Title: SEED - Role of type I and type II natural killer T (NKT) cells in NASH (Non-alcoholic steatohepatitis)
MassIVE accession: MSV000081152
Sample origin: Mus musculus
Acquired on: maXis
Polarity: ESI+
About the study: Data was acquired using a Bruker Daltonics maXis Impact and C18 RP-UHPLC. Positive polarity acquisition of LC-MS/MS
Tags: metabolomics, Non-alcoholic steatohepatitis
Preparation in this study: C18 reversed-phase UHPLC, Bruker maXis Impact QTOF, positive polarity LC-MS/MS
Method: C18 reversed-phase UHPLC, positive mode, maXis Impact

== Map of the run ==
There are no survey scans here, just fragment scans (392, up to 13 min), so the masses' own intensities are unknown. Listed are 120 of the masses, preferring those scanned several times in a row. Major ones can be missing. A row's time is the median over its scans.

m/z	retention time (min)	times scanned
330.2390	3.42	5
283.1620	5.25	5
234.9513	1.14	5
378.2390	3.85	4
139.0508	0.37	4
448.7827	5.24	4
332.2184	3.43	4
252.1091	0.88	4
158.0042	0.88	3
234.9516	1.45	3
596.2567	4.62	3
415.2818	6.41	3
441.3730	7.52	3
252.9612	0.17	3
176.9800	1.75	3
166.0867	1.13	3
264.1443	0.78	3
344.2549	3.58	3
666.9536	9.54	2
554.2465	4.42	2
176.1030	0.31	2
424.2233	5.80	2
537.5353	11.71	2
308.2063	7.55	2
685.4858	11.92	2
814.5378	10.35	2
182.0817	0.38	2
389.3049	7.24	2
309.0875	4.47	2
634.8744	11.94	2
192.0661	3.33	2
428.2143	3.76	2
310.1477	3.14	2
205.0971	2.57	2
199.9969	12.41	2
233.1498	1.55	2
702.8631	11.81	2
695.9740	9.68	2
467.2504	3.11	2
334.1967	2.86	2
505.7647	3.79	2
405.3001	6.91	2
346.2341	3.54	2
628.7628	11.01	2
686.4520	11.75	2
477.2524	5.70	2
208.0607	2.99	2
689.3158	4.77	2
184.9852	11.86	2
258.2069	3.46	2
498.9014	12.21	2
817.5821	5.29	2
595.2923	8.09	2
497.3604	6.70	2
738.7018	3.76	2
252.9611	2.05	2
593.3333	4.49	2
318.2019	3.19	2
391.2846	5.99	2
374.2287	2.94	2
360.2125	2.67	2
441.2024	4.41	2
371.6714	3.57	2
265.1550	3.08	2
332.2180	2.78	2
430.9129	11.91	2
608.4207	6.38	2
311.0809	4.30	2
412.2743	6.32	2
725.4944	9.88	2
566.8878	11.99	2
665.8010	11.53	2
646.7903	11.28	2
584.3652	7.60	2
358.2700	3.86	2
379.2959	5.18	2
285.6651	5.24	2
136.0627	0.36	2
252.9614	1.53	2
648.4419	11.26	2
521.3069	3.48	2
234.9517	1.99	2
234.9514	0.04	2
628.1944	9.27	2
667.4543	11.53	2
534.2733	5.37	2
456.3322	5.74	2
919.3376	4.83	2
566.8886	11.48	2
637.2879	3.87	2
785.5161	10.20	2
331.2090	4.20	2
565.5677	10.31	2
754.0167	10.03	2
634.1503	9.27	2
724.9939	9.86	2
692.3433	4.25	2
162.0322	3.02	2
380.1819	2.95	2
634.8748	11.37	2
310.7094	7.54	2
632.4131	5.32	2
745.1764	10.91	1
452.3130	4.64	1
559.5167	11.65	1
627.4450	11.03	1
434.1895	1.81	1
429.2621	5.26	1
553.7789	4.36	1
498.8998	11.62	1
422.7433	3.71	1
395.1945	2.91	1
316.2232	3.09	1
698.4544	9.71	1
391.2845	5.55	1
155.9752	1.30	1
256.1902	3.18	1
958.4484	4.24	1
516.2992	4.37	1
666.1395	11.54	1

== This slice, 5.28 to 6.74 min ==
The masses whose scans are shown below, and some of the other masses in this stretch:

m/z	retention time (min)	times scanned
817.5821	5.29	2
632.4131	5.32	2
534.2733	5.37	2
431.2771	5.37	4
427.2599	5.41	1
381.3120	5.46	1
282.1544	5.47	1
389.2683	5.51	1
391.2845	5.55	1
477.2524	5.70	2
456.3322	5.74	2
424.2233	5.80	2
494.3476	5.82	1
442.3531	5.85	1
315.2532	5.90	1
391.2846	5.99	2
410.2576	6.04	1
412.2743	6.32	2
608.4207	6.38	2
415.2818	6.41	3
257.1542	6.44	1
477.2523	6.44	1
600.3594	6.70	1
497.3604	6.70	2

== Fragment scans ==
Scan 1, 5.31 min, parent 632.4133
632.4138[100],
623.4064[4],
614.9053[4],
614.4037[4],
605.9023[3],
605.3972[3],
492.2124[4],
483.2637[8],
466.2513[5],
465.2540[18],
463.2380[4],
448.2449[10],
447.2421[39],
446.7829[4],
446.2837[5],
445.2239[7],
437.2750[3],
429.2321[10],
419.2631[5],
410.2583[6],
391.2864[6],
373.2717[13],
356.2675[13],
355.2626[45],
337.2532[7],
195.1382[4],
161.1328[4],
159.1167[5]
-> Small ions: 161.1328 C12H17+, 159.1167 C12H15+. No formula scored well. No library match.

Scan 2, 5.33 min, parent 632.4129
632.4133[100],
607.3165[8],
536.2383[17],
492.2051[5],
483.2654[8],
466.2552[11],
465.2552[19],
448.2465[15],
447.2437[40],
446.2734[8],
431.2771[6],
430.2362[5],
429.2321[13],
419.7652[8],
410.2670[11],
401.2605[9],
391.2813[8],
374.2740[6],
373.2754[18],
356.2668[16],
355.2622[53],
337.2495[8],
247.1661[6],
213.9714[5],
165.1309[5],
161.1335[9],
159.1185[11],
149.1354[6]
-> Small ions: 161.1335 C12H17+. No formula scored well. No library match.

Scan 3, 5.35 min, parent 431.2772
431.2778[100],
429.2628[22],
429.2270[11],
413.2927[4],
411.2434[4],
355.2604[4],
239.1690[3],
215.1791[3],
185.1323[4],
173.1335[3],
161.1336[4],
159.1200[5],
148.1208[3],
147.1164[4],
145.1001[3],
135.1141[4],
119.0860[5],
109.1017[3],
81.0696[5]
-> Tentative composition C24H40NaO5+.

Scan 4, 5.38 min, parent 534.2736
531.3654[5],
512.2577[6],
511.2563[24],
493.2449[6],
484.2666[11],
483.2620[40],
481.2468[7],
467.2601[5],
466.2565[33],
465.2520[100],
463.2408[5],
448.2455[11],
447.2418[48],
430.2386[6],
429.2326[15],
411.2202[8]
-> Ranked ion formulas (unconfirmed): C25H44NO9S+, score 0.44. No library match.

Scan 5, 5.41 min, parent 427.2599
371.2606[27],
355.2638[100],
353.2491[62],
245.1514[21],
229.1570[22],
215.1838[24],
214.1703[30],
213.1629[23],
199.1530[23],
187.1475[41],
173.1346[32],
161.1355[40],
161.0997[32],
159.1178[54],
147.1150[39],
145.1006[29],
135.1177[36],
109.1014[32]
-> Small ions: 159.1178 C12H15+, 135.1177 C10H15+, 109.1014 C8H13+. No formula scored well. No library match.

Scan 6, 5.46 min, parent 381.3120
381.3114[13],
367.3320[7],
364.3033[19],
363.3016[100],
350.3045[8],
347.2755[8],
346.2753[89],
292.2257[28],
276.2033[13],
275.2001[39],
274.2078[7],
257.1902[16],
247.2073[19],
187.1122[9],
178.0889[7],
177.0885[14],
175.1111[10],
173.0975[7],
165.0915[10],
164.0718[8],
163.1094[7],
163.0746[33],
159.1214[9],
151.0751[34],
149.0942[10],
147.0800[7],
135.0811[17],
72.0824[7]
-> Precursor loses H2O to 363.3016, H2O + NH3 to 346.2753. Small ions: 135.0811 C9H11O+. No formula scored well. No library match.

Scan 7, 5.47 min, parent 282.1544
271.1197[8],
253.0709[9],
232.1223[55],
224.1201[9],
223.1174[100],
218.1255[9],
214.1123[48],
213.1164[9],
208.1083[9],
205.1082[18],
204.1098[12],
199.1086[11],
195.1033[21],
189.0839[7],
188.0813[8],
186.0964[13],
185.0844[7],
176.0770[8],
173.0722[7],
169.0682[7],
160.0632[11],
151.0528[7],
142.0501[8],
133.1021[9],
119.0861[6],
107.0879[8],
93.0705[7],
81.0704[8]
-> Small ions: 133.1021 C10H13+, 119.0861 C9H11+, 93.0705 C7H9+, 81.0704 C6H9+. No formula scored well. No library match.

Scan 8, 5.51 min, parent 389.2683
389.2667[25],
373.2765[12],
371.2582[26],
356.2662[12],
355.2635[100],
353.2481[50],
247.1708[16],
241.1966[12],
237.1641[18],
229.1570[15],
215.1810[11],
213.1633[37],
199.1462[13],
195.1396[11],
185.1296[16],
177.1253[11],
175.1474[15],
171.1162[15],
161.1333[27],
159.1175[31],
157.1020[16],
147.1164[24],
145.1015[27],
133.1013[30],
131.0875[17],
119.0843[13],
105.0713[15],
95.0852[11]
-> Ion formula C24H37O4+; adduct and structure open.

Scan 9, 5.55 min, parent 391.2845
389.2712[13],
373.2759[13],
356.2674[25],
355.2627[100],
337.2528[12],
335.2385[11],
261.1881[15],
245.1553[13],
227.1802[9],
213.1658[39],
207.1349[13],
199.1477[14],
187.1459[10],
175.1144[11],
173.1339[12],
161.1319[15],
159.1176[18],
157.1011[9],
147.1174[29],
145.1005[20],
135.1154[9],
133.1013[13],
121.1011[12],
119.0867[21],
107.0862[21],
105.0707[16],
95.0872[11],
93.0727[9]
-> Ion formula C24H39O4+; adduct and structure open.

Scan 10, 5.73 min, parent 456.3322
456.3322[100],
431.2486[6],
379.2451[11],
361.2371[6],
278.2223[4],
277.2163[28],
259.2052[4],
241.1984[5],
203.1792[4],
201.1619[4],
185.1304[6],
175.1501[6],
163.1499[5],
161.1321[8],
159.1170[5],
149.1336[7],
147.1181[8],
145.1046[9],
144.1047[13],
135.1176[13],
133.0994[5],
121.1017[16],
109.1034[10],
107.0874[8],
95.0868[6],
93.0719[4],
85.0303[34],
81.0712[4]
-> Tentative composition C25H46NO6+.

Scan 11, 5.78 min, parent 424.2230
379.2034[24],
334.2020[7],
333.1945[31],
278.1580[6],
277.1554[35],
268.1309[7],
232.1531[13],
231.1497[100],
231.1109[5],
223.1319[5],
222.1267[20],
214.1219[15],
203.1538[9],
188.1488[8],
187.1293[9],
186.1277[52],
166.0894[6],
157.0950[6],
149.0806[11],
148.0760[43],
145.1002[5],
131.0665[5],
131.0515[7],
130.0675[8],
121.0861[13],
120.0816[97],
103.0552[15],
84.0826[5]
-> Ion C24H30N3O4+, likely [M+H]+ of C24H29N3O4; structure open. Likely class: Carboxylic acids and derivatives.
Peaks:
  379.2034 C23H27N2O3+
  333.1945 C19H27NO4+•
  277.1554 C15H21N2O3+
  268.1309 C12H18N3O4+
  231.1497 C14H19N2O+
  222.1267 C13H18O3+•
  186.1277 C13H16N+
  148.0760 C9H10NO+
  120.0816 C8H10N+
  103.0552 C8H7+

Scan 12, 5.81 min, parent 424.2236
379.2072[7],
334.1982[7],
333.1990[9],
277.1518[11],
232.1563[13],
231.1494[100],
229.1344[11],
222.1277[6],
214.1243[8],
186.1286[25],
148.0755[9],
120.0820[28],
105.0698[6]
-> Ion C24H30N3O4+, likely [M+H]+ of C24H29N3O4; structure open. Likely class: Carboxylic acids and derivatives. This scan alone may not settle the call.
Peaks:
  231.1494 C14H19N2O+
  229.1344 C14H17N2O+
  222.1277 C16H16N+
  214.1243 C14H16NO+
  186.1286 C13H16N+
  148.0755 C9H10NO+
  120.0820 C8H10N+
  105.0698 C8H9+

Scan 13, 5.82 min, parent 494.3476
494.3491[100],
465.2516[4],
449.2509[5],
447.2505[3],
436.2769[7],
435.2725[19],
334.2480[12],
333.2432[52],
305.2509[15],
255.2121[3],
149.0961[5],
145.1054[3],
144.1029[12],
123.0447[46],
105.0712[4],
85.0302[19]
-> Small ions: 144.1029 C7H14NO2+, 123.0447 C7H7O2+. No formula scored well. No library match.

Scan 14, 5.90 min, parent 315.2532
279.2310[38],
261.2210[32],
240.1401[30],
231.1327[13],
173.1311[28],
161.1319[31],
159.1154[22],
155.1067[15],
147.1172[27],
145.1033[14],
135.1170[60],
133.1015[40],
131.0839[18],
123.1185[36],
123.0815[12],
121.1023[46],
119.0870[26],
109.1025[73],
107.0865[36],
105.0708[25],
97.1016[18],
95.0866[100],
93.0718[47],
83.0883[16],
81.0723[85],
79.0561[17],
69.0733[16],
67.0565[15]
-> Ion C18H35O4+, likely [M+H]+ of C18H34O4; structure open.

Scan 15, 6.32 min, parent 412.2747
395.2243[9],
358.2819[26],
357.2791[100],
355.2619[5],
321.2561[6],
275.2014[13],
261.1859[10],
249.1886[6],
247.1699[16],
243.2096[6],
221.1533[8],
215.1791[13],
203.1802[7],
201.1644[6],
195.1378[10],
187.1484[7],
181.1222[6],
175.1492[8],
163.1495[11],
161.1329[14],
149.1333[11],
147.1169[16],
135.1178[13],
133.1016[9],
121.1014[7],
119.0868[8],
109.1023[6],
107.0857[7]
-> Small ions: 161.1329 C12H17+, 149.1333 C11H17+, 147.1169 C11H15+, 135.1178 C10H15+, 133.1016 C10H13+, 121.1014 C9H13+, 107.0857 C8H11+. No formula scored well. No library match.

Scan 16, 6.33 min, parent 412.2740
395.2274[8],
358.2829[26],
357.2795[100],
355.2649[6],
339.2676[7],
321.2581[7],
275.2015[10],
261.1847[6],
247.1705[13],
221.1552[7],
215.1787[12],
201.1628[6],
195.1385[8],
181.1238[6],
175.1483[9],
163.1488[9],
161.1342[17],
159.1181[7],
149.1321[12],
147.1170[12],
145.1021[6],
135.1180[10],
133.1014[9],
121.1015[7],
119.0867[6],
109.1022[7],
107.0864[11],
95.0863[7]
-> Small ions: 163.1488 C12H19+, 147.1170 C11H15+, 145.1021 C11H13+, 133.1014 C10H13+, 121.1015 C9H13+, 109.1022 C8H13+, 107.0864 C8H11+, 95.0863 C7H11+. No formula scored well. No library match.

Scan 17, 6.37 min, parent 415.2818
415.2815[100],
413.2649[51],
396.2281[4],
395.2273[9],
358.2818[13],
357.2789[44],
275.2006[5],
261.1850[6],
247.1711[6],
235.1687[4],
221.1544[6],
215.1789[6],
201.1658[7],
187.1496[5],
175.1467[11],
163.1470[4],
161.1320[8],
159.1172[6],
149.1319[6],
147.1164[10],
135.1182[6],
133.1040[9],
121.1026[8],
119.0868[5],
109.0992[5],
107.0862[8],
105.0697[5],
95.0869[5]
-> Ion formula C24H40NaO4+; adduct and structure open. This scan alone may not settle the call.

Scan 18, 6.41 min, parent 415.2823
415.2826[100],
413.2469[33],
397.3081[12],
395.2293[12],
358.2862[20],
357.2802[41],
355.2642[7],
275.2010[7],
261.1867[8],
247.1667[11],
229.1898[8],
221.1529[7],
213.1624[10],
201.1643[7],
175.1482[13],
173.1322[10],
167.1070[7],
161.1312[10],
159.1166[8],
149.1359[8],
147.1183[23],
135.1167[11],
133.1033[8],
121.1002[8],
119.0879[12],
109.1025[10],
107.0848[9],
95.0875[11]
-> [M+Na]+ of C24H40O4; probably Deoxycholic acid, CC(CCC(=O)O)C1CCC2C3CCC4CC(O)CCC4(C)C3CC(O)C12C or a near isomer. Likely class: Steroids and steroid derivatives. This scan alone may not settle the call.
Peaks:
  415.2826 precursor
  357.2802 C24H37O2+
  355.2642 C24H35O2+
  275.2010 C18H27O2+
  261.1867 C17H25O2+
  247.1667 C14H24NaO2+
  221.1529 C12H22NaO2+
  201.1643 C15H21+
  175.1482 C13H19+
  173.1322 C13H17+
  167.1070 C10H15O2+
  159.1166 C12H15+
  147.1183 C11H15+
  135.1167 C10H15+
  109.1025 C8H13+
Candidates for C24H40O4 [M+Na]+, with the chance of each:
  0.41 Deoxycholic acid, CC(CCC(=O)O)C1CCC2C3CCC4CC(O)CCC4(C)C3CC(O)C12C
  0.05 CC(CCC(=O)O)C1CCC2C3CCC4CC(O)CCC4(C)C3C(O)CC12C
  0.05 ChenoDeoxyCholic acid, CC(CCC(=O)O)C1CCC2C3C(O)CC4CC(O)CCC4(C)C3CCC12C
  0.03 CC(CCC(=O)O)C1CC(O)C2C3CCC4CC(O)CCC4(C)C3CCC12C
  0.03 Avideoxycholic acid, CC(CCC(=O)O)C1C(O)CC2C3CCC4CC(O)CCC4(C)C3CCC21C
  0.43 not listed

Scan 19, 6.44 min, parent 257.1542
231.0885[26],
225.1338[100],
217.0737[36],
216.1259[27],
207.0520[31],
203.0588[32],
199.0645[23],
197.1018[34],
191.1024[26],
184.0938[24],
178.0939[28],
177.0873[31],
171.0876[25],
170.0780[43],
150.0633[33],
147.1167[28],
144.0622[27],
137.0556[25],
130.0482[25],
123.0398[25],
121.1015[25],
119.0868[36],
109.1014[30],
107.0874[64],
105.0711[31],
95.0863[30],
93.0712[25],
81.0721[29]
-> Small ions: 147.1167 C11H15+, 121.1015 C9H13+, 109.1014 C8H13+, 95.0863 C7H11+. No formula scored well. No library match.

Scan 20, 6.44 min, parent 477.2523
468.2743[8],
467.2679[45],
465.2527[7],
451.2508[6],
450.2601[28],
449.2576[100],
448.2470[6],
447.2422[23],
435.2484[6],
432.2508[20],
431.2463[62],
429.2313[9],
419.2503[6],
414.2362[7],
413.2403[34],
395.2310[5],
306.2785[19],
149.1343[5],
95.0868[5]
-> Precursor loses CO to 449.2576, CH2O to 447.2422. No formula scored well. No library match.

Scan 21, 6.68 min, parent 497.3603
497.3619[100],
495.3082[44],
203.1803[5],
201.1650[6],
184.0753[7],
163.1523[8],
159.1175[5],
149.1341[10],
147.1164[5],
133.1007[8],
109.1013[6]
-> Tentative composition C32H49O4+. This scan alone may not settle the call.

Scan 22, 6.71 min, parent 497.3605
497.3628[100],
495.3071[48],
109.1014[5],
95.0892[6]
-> Tentative composition C32H49O4+. This scan alone may not settle the call.

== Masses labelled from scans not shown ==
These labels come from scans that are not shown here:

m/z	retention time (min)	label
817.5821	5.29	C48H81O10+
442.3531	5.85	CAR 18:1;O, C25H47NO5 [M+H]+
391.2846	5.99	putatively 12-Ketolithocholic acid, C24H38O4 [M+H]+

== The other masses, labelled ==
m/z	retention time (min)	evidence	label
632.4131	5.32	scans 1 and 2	unknown
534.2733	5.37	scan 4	unknown
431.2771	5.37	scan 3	tentatively C24H40NaO5+
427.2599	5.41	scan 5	unknown
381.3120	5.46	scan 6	unknown
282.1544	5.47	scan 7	unknown
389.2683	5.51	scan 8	probably C24H37O4+
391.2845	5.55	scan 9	probably C24H39O4+
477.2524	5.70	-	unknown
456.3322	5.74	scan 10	tentatively C25H46NO6+
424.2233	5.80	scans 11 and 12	probably C24H29N3O4 [M+H]+
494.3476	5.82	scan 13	unknown
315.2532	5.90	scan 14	probably C18H34O4 [M+H]+
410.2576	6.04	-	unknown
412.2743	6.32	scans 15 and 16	unknown
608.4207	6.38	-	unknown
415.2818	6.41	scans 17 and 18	likely Deoxycholic acid or an isomer, C24H40O4 [M+Na]+
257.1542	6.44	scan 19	unknown
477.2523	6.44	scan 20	unknown
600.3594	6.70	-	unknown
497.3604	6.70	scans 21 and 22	tentatively C32H49O4+